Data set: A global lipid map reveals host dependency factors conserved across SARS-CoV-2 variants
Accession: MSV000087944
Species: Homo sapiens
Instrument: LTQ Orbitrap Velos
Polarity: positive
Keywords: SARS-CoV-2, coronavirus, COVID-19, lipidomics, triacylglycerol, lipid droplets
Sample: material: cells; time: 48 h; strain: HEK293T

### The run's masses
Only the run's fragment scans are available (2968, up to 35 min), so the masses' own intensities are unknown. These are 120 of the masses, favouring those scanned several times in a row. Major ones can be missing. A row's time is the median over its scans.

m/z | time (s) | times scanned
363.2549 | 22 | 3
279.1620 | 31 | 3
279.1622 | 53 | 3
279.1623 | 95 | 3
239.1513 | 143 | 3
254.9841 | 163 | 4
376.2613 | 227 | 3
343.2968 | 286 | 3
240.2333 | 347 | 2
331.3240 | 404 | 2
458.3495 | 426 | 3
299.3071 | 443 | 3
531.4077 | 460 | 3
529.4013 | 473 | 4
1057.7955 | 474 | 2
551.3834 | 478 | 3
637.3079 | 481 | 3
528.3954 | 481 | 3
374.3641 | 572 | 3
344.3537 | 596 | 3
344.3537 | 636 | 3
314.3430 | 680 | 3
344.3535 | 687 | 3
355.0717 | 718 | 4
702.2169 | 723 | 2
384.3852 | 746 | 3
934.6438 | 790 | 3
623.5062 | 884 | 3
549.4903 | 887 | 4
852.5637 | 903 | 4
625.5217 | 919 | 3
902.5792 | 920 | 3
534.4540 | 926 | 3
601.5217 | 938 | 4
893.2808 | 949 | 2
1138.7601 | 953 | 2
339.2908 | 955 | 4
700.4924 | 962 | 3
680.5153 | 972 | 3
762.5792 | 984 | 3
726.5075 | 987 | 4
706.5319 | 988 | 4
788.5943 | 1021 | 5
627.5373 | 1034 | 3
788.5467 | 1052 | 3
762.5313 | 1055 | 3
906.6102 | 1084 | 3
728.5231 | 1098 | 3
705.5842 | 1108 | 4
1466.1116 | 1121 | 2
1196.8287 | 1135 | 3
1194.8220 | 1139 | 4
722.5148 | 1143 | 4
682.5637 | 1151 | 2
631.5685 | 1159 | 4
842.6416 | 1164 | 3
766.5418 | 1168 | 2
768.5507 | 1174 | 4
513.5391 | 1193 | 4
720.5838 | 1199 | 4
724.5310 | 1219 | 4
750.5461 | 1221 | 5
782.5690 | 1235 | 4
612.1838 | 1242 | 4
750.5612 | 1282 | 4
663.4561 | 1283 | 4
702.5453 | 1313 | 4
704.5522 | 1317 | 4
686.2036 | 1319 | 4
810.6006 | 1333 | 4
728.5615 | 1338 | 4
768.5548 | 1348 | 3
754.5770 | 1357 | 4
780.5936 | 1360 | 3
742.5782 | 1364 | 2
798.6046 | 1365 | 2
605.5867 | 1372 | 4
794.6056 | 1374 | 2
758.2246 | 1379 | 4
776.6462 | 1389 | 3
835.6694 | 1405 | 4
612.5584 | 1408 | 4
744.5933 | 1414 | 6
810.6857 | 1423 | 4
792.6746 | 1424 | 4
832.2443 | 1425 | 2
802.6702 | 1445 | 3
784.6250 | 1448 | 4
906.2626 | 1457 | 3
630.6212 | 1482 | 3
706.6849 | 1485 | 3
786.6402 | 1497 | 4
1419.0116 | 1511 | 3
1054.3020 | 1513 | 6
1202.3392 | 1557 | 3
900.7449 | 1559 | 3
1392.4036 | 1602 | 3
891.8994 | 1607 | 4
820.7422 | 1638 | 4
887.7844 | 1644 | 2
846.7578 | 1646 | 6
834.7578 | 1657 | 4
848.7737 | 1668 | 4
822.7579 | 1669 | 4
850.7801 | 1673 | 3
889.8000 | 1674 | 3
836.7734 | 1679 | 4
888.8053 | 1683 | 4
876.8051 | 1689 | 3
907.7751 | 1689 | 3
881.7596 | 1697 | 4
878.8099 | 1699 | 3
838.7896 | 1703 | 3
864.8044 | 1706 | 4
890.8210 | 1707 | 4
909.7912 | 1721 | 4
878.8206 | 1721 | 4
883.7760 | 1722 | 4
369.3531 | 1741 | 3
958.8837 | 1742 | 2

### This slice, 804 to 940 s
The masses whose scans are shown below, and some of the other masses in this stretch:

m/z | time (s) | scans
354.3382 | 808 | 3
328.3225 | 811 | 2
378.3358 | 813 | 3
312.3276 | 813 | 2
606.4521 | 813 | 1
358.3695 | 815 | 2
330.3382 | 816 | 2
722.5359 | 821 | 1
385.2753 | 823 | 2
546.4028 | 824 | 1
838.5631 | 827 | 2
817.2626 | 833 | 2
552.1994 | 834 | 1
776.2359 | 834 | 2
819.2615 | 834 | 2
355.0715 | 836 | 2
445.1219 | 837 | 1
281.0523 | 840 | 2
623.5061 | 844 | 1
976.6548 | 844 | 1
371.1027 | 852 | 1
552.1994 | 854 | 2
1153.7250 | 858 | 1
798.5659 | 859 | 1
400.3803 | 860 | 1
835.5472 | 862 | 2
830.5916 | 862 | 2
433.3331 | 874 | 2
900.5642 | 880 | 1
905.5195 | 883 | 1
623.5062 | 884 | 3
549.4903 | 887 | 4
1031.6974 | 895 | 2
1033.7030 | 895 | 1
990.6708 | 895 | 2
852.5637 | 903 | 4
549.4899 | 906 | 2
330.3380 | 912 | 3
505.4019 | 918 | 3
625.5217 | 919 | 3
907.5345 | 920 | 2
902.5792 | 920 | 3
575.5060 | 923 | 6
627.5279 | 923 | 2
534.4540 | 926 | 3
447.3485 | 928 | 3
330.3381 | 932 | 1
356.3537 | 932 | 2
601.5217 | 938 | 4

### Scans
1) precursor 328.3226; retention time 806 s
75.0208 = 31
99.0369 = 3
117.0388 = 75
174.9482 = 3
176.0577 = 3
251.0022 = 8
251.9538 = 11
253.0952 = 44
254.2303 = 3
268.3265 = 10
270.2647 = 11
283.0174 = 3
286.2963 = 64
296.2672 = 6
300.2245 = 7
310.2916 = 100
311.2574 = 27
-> Best ion formula, uncertain: C20H42NO2+. Some main peaks are unassigned, so the spectrum may be mixed.

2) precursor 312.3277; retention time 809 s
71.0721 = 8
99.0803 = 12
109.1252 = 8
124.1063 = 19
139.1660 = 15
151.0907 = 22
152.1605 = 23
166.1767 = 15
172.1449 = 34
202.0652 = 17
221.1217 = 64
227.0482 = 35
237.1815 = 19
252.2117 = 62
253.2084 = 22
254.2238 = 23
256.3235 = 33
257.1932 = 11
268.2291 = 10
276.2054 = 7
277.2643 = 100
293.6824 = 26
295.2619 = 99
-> Best ion formula, uncertain: C20H42NO+. This scan alone may not settle the call. Some main peaks are unassigned, so the spectrum may be mixed.

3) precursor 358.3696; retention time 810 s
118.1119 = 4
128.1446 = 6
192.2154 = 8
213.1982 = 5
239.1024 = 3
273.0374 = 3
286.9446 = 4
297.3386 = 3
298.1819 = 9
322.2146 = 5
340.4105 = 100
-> Best ion formula, uncertain: C22H48NO2+. Some main peaks are unassigned, so the spectrum may be mixed.

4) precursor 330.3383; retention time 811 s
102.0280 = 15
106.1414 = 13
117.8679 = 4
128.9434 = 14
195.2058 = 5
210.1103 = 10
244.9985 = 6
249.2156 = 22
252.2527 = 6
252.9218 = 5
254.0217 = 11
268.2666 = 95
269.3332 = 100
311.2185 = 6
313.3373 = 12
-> Best ion formula, uncertain: C20H44NO2+. Some main peaks are unassigned, so the spectrum may be mixed.

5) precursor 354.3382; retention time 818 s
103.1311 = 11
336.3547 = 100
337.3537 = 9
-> Best ion formula, uncertain: C22H44NO2+. Some main peaks are unassigned, so the spectrum may be mixed.

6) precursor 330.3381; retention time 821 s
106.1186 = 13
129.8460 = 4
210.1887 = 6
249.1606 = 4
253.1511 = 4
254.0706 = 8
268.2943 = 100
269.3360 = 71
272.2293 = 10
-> Best ion formula, uncertain: C20H44NO2+. Some main peaks are unassigned, so the spectrum may be mixed.

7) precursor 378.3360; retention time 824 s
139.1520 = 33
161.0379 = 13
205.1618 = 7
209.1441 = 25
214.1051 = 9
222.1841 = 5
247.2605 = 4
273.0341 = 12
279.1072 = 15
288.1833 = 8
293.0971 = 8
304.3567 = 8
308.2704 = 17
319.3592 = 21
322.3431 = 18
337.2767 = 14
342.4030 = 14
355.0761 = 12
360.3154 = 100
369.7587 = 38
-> Ion formula C22H45NNaO2+; adduct and structure open. This ion alone may not settle the call. Some main peaks are unassigned, so the spectrum may be mixed.

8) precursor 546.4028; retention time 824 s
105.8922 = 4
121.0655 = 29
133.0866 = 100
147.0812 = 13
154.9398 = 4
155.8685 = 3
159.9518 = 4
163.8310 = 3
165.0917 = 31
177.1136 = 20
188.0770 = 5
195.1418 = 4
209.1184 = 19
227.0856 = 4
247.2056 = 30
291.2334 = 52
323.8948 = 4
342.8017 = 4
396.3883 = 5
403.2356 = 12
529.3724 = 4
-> Tentatively CCCCCCCCCc1ccc(OCCOCCOCCOCCOCCOCCOCCO)cc1 or a related isomer (C29H52O8, [M+NH4]+). (p = 0.51).
Structure candidates for C29H52O8 [M+NH4]+, most likely first:
  CCCCCCCCCc1ccc(OCCOCCOCCOCCOCCOCCOCCO)cc1 (0.21)
  CCCCCCC(C)(C)c1ccc(OCCOCCOCCOCCOCCOCCOCCO)cc1 (0.17)
  none of these (0.62)
Peak formulas, by exact mass:
  m/z 121.0655 C8H9O+
  m/z 147.0812 C10H11O+
  m/z 165.0917 C10H13O2+
  m/z 209.1184 C12H17O3+
  m/z 291.2334 C19H31O2+
  m/z 403.2356 C20H35O8+ loss of C9H21N

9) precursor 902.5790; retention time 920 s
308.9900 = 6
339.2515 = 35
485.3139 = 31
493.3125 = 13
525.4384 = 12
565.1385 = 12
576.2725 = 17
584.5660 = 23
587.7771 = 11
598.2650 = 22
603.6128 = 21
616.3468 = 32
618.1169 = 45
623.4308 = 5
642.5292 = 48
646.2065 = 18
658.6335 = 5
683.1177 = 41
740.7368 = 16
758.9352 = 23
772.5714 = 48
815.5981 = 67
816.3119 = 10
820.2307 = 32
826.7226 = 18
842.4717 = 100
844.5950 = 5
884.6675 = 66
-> Best ion formula, uncertain: C47H85NO13P+. This scan alone may not settle the call.

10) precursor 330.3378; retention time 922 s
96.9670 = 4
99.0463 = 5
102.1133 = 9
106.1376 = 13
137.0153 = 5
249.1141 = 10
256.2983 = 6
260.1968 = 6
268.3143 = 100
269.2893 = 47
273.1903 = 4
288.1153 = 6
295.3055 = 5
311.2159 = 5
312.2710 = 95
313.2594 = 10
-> Best ion formula, uncertain: C20H44NO2+. This scan alone may not settle the call. Some main peaks are unassigned, so the spectrum may be mixed.

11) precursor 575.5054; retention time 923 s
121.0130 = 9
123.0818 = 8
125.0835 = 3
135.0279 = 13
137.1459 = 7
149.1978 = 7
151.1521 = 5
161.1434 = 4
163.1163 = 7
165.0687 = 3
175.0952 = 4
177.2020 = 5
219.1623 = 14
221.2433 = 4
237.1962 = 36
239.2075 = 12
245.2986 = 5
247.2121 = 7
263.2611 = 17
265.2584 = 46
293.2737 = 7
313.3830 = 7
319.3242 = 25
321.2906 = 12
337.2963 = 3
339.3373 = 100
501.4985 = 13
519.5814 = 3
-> Best ion formula, uncertain: C37H67O4+. This scan alone may not settle the call. Some main peaks are unassigned, so the spectrum may be mixed.

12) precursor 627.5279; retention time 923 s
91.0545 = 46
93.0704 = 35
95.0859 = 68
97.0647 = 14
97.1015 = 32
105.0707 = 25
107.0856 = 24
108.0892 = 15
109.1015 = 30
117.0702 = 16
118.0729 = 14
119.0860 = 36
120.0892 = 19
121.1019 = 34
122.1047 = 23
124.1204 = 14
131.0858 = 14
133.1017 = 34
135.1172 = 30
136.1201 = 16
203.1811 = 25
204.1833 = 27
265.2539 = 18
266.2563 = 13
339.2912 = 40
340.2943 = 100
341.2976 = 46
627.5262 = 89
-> Fragments with one fitting formula: 135.1172 C10H15+, 133.1017 C10H13+, 131.0858 C10H11+, 121.1019 C9H13+, 119.0860 C9H11+, 117.0702 C9H9+, 109.1015 C8H13+, 107.0856 C8H11+, 105.0707 C8H9+, 97.1015 C7H13+, 97.0647 C6H9O+, 95.0859 C7H11+, 93.0704 C7H9+, 91.0545 C7H7+.

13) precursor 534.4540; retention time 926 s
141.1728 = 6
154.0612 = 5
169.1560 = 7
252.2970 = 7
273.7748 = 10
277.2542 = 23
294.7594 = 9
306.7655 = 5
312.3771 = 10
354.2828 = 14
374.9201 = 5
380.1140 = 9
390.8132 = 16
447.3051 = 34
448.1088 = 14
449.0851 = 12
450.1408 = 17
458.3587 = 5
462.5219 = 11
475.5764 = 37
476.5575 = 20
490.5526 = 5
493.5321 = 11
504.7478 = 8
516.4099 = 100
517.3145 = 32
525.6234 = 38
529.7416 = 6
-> Best ion formula, uncertain: C33H60NO4+. Some main peaks are unassigned, so the spectrum may be mixed.

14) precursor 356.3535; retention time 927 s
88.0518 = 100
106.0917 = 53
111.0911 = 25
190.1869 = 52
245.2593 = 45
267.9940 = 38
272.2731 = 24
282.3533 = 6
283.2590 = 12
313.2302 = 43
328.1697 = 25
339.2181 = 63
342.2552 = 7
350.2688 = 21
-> Ion formula C22H46NO2+; adduct and structure open. Some main peaks are unassigned, so the spectrum may be mixed.

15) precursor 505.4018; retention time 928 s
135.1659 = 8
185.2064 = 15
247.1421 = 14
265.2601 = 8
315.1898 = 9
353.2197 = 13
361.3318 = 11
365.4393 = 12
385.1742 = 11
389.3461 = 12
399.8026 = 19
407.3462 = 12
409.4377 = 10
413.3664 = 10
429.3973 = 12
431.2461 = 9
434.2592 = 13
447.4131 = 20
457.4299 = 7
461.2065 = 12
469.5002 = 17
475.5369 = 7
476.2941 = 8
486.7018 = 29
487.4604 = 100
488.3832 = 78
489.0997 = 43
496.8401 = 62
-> Best ion formula, uncertain: C30H53N2O4+. This scan alone may not settle the call. Some main peaks are unassigned, so the spectrum may be mixed.

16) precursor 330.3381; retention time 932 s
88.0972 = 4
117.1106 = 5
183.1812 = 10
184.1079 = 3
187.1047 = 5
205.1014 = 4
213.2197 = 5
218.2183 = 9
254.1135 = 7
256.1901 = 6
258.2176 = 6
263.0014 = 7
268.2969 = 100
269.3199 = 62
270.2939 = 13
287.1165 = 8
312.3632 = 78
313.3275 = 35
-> Best ion formula, uncertain: C20H44NO2+. Some main peaks are unassigned, so the spectrum may be mixed.

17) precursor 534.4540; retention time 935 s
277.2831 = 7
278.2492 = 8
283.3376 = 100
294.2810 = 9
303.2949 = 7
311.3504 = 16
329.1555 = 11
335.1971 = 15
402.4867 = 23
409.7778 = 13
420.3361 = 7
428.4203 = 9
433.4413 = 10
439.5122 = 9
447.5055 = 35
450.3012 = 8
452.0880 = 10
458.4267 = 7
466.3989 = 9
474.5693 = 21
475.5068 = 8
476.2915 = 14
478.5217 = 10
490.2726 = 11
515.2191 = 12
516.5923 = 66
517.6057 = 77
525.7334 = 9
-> Best ion formula, uncertain: C33H60NO4+. Some main peaks are unassigned, so the spectrum may be mixed.

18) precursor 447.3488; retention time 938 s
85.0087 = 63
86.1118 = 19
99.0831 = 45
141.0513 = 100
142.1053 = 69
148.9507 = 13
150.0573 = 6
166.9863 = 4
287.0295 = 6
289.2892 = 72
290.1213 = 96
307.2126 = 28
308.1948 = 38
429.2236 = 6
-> Best ion formula, uncertain: C28H47O4+. Some main peaks are unassigned, so the spectrum may be mixed.

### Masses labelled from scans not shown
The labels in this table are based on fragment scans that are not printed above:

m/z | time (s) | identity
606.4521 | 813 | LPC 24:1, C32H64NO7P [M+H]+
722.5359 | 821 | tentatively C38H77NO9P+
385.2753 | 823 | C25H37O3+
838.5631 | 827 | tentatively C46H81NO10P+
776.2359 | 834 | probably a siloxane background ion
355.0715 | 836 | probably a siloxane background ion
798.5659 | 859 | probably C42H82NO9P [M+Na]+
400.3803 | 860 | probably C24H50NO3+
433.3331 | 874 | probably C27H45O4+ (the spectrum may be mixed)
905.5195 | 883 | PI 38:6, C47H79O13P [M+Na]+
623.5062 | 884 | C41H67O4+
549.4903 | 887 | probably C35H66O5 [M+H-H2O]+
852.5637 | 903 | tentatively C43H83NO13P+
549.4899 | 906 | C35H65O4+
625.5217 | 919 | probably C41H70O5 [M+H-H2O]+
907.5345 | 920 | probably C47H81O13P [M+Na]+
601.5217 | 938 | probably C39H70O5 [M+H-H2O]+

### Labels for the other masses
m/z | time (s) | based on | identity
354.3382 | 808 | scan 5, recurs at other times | tentatively C22H44NO2+ (the spectrum may be mixed) (perhaps background, or a peak's tail)
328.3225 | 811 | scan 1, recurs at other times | tentatively C20H42NO2+ (the spectrum may be mixed) (perhaps background, or a peak's tail)
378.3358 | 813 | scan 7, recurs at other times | probably C22H45NNaO2+ (the spectrum may be mixed) (perhaps background, or a peak's tail)
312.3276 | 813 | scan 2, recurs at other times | tentatively C20H42NO+ (the spectrum may be mixed) (perhaps background, or a peak's tail)
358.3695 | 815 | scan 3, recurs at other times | tentatively C22H48NO2+ (the spectrum may be mixed) (perhaps background, or a peak's tail)
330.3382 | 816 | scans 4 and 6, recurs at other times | tentatively C20H44NO2+ (the spectrum may be mixed) (perhaps background, or a peak's tail)
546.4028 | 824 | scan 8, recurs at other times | tentatively CCCCCCCCCc1ccc(OCCOCCOCCOCCOCCOCCOCCO)cc1 or an isomer, C29H52O8 [M+NH4]+, usually a lab contaminant (perhaps background, or a peak's tail)
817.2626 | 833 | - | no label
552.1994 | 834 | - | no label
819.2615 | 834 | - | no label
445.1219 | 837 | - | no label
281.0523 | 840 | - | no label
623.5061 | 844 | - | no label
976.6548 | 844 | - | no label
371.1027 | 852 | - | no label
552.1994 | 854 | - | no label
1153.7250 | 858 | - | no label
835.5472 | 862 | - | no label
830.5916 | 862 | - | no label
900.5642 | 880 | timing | probably [M+NH4]+ of the molecule that gives 905.5195 (PI 38:6)
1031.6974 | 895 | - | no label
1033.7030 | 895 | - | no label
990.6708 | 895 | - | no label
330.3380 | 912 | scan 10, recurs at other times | tentatively C20H44NO2+ (the spectrum may be mixed) (perhaps background, or a peak's tail)
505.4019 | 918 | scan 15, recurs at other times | tentatively C30H53N2O4+ (the spectrum may be mixed) (perhaps background, or a peak's tail)
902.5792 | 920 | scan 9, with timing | probably [M+NH4]+ of the molecule that gives 907.5345 (C47H81O13P)
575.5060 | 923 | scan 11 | tentatively C37H67O4+ (the spectrum may be mixed)
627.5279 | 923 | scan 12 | no label
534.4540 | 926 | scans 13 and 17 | tentatively C33H60NO4+ (the spectrum may be mixed)
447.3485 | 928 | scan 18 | tentatively C28H47O4+ (the spectrum may be mixed)
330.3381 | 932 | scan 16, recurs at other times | tentatively C20H44NO2+ (the spectrum may be mixed) (perhaps background, or a peak's tail)
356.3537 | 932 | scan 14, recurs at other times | probably C22H46NO2+ (the spectrum may be mixed) (perhaps background, or a peak's tail)

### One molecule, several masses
- At 883 s, 2 masses probably come from one molecule, PI 38:6 (C47H79O13P): 905.5195 [M+Na]+ and 900.5642 [M+NH4]+.
- At 920 s, 2 masses probably come from one molecule, C47H81O13P: 907.5345 [M+Na]+ and 902.5792 [M+NH4]+.